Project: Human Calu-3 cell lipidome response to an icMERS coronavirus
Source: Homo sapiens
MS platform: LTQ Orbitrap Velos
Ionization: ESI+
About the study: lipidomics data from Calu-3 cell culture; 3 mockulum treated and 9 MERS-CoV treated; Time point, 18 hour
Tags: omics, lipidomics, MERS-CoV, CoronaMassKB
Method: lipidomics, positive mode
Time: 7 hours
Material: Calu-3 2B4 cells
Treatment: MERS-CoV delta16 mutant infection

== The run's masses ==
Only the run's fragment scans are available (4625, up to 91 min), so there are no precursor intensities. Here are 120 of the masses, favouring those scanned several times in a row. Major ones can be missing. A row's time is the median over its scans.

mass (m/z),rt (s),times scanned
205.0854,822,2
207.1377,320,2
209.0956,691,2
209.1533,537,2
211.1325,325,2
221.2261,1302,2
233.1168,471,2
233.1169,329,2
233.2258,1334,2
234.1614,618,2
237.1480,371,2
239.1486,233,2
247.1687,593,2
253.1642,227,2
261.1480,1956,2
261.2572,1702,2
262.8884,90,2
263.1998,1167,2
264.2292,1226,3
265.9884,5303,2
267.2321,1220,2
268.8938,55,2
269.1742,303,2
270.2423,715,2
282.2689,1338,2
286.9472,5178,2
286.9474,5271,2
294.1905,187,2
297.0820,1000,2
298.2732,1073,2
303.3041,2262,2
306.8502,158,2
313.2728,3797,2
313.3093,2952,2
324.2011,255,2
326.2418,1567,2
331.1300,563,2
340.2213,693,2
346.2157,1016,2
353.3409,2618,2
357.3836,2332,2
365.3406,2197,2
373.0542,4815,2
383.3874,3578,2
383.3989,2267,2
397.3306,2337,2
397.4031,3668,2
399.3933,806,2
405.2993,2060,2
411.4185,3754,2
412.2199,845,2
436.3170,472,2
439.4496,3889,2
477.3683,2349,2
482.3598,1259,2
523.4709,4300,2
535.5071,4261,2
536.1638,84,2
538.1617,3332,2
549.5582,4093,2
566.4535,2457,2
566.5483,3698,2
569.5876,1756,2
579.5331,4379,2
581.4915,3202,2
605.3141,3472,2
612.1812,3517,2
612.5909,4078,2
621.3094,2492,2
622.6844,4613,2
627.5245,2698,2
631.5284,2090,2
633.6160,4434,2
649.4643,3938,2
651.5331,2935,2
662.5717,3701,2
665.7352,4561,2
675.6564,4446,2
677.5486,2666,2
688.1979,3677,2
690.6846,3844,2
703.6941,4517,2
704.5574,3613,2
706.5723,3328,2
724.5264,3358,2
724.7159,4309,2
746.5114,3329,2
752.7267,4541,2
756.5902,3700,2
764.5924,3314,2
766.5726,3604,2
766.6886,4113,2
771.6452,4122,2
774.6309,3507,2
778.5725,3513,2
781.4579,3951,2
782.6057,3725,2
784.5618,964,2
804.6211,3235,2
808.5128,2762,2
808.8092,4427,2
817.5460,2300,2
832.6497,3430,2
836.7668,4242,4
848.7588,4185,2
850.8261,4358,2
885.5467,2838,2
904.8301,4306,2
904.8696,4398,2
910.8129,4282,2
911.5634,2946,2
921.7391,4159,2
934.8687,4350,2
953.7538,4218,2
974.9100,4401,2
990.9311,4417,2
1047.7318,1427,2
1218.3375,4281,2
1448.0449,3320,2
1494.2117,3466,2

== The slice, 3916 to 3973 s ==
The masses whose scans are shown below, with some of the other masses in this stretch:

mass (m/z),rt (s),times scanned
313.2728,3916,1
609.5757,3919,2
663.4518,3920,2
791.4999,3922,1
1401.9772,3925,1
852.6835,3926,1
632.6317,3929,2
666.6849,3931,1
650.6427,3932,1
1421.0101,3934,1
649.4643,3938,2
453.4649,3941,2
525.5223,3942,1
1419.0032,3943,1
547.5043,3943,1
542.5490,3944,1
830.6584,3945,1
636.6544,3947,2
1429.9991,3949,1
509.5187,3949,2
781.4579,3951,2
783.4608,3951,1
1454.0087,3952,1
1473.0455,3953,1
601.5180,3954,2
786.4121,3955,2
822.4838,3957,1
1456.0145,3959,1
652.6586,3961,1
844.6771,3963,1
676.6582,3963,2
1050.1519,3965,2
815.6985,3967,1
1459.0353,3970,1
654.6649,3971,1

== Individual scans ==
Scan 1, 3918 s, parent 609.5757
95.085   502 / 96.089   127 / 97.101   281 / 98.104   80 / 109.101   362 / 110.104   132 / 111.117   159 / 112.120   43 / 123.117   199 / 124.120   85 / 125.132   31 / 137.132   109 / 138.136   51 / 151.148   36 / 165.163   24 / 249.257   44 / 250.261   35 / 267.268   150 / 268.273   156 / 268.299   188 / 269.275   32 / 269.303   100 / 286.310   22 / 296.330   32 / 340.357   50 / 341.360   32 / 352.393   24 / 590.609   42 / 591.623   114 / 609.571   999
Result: Reads as inorganic or metal-containing ion. This scan alone may not settle the call. Confidence 0.60.

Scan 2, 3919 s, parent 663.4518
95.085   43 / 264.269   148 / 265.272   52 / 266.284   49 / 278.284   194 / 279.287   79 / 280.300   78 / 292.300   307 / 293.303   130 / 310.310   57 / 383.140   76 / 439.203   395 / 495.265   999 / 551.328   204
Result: [M+H]+ of C42H63O4P; a weak lead is Tris(2,4-di-tert-butylphenyl)phosphate, CC(C)(C)c1ccc(OP(=O)(Oc2ccc(C(C)(C)C)cc2C(C)(C)C)Oc2ccc(C(C)(C)C)cc2C(C)(C)C)c(C(C)(C)C)c1 or something close to it. Confidence 0.58. Class: Organic phosphoric acids and derivatives.
Fragment ions:
- 95.085 C7H11+
- 383.140 C22H24O4P+
- 439.203 C26H32O4P+
- 495.265 C30H40O4P+
- 551.328 C34H48O4P+
Candidates for C42H63O4P [M+H]+, with the chance of each:
- 34% Tris(2,4-di-tert-butylphenyl)phosphate, CC(C)(C)c1ccc(OP(=O)(Oc2ccc(C(C)(C)C)cc2C(C)(C)C)Oc2ccc(C(C)(C)C)cc2C(C)(C)C)c(C(C)(C)C)c1
- 5% tris(2,5-ditert-butylphenyl) phosphate, CC(C)(C)c1ccc(C(C)(C)C)c(OP(=O)(Oc2cc(C(C)(C)C)ccc2C(C)(C)C)Oc2cc(C(C)(C)C)ccc2C(C)(C)C)c1
- 61% not listed

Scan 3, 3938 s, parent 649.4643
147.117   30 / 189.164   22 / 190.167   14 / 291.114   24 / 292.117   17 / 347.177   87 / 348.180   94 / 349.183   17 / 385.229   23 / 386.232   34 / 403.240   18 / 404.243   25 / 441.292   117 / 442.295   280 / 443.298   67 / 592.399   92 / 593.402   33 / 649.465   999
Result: Best ion formula, uncertain: C42H64O3P+. The selected precursor is its M+2 isotope peak.

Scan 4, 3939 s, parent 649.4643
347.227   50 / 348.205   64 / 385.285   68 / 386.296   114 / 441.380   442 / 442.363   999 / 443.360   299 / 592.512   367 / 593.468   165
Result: Best ion formula, uncertain: C42H64O3P+. The selected precursor is its M+2 isotope peak.

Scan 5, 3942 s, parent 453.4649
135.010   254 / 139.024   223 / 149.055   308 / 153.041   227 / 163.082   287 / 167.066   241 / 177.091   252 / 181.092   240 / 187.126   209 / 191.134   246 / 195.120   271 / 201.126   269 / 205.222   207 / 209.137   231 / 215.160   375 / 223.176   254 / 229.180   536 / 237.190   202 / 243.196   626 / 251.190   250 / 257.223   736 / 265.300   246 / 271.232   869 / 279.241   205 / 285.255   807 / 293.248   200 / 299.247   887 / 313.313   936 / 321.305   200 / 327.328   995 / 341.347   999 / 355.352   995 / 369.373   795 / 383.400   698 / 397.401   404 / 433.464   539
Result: Best ion formula, uncertain: C30H61O2+. This scan alone may not settle the call. Some main peaks are unassigned, so the spectrum may be mixed.

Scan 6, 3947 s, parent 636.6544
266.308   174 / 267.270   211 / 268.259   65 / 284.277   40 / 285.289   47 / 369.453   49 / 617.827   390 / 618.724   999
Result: Reads as inorganic or metal-containing ion. Confidence 0.80.

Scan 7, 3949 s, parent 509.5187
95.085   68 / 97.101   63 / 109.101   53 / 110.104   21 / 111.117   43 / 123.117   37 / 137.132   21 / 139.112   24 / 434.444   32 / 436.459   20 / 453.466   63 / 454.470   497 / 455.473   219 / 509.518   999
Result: By mass alone: 123.117 C9H15+, 111.117 C8H15+, 109.101 C8H13+, 97.101 C7H13+, 95.085 C7H11+.

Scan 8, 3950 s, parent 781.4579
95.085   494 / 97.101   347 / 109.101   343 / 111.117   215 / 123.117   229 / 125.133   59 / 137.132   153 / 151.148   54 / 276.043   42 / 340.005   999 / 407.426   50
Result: By mass alone: 151.148 C11H19+, 137.132 C10H17+, 125.133 C9H17+, 123.117 C9H15+, 111.117 C8H15+, 109.101 C8H13+, 97.101 C7H13+, 95.085 C7H11+.

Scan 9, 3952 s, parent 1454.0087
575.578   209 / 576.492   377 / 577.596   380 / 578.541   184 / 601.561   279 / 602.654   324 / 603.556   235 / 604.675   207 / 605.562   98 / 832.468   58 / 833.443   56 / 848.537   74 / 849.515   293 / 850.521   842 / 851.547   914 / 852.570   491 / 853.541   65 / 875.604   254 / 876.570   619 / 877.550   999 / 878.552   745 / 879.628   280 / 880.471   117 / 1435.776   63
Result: Best ion formula, uncertain: C81H147O17P2+. Another ion of the same compound would help confirm this. Some main peaks are unassigned, so the spectrum may be mixed.

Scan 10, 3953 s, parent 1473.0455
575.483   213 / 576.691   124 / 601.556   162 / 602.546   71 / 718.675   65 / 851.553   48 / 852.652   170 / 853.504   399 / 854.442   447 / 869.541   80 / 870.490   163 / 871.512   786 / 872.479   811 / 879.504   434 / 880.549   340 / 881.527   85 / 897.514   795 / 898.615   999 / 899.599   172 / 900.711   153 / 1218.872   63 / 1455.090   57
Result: Best ion formula, uncertain: C81H152NO17P2+. This scan alone may not settle the call. Some main peaks are unassigned, so the spectrum may be mixed.

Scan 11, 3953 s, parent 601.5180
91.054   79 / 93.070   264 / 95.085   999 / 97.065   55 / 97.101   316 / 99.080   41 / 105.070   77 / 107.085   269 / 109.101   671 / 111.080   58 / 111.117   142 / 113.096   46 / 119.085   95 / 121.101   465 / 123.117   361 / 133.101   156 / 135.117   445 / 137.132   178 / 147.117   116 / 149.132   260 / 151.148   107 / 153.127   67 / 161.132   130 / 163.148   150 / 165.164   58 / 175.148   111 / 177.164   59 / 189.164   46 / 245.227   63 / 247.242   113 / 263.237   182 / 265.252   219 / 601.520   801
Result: C39H69O4+; most likely C39H70O5 as [M+H-H2O]+. No structure assigned. Confidence 0.84.
Fragment ions:
- 91.054 C7H7+
- 93.070 C7H9+
- 95.085 C7H11+
- 97.065 C6H9O+
- 97.101 C7H13+
- 99.080 C6H11O+
- 105.070 C8H9+
- 107.085 C8H11+
- 109.101 C8H13+
- 111.080 C7H11O+
- 111.117 C8H15+
- 113.096 C7H13O+
- 119.085 C9H11+
- 121.101 C9H13+
- 123.117 C9H15+
- 133.101 C10H13+
- 135.117 C10H15+
- 137.132 C10H17+
- 147.117 C11H15+
- 149.132 C11H17+
- 151.148 C11H19+
- 153.127 C10H17O+
- 161.132 C12H17+
- 163.148 C12H19+
- 165.164 C12H21+
- 175.148 C13H19+
- 177.164 C13H21+
- 189.164 C14H21+
- 245.227 C18H29+
- 247.242 C18H31+
- 263.237 C18H31O+
- 265.252 C18H33O+
- 601.520 C39H69O4+ precursor

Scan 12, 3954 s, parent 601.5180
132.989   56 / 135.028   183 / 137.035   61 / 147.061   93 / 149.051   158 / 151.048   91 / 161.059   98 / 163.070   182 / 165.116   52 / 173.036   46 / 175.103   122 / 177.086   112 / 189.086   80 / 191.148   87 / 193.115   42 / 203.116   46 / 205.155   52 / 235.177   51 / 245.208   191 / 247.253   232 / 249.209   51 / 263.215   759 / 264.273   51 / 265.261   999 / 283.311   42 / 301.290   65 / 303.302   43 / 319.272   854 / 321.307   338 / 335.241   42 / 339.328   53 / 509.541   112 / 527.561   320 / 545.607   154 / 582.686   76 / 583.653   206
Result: Best ion formula, uncertain: C39H69O4+. This scan alone may not settle the call. Some main peaks are unassigned, so the spectrum may be mixed.

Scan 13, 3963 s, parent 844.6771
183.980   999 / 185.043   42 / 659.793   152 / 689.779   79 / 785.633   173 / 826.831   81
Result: A weak lead: PC 40:1, C48H94NO8P, [M+H]+. This scan alone may not settle the call. Confidence 0.67.
Fragment ions:
- 185.043 C8H9O5+

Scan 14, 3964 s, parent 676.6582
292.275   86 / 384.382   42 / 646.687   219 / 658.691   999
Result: Reads as inorganic or metal-containing ion. Confidence 0.80.

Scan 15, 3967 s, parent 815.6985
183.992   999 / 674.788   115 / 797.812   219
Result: A weak lead: SM 42:1;O2, C47H95N2O6P, [M+H]+. Confidence 0.67.
Fragment ions:
- 183.992 C7H5O4P+•

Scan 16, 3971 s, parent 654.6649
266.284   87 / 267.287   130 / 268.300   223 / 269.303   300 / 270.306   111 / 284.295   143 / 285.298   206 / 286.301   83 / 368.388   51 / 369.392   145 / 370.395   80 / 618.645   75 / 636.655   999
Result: Best ion formula, uncertain: C42H86NO3+. The selected precursor is its M+2 isotope peak.

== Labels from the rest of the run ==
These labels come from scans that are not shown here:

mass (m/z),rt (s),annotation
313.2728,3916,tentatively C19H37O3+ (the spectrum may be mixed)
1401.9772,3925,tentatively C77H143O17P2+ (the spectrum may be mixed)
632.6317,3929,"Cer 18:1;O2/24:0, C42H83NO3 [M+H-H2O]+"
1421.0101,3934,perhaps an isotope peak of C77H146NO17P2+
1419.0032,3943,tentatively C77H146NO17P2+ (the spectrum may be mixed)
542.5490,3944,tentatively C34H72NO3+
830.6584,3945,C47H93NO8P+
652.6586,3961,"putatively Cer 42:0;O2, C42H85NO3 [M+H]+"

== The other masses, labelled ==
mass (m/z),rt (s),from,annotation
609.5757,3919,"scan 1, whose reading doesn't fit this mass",unknown
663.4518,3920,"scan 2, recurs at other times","tentatively Tris(2,4-di-tert-butylphenyl)phosphate or an isomer, C42H63O4P [M+H]+, usually a lab contaminant (perhaps background, or a peak's tail)"
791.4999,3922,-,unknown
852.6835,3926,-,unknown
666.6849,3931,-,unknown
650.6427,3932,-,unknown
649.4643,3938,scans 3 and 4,perhaps an isotope peak of C42H64O3P+
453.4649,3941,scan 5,tentatively C30H61O2+ (the spectrum may be mixed)
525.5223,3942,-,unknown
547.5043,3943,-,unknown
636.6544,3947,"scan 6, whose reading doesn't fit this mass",unknown
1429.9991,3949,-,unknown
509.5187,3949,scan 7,unknown
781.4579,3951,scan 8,unknown
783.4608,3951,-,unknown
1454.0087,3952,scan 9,tentatively C81H147O17P2+ (the spectrum may be mixed)
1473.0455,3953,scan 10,tentatively C81H152NO17P2+ (the spectrum may be mixed)
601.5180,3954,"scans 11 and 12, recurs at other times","probably C39H70O5 [M+H-H2O]+ (perhaps background, or a peak's tail)"
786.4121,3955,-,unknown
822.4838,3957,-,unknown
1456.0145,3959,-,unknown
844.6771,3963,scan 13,"tentatively PC 40:1, C48H94NO8P [M+H]+"
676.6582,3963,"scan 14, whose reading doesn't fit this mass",unknown
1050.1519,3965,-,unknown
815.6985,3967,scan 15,"tentatively SM 42:1;O2, C47H95N2O6P [M+H]+"
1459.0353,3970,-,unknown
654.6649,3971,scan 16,perhaps an isotope peak of C42H86NO3+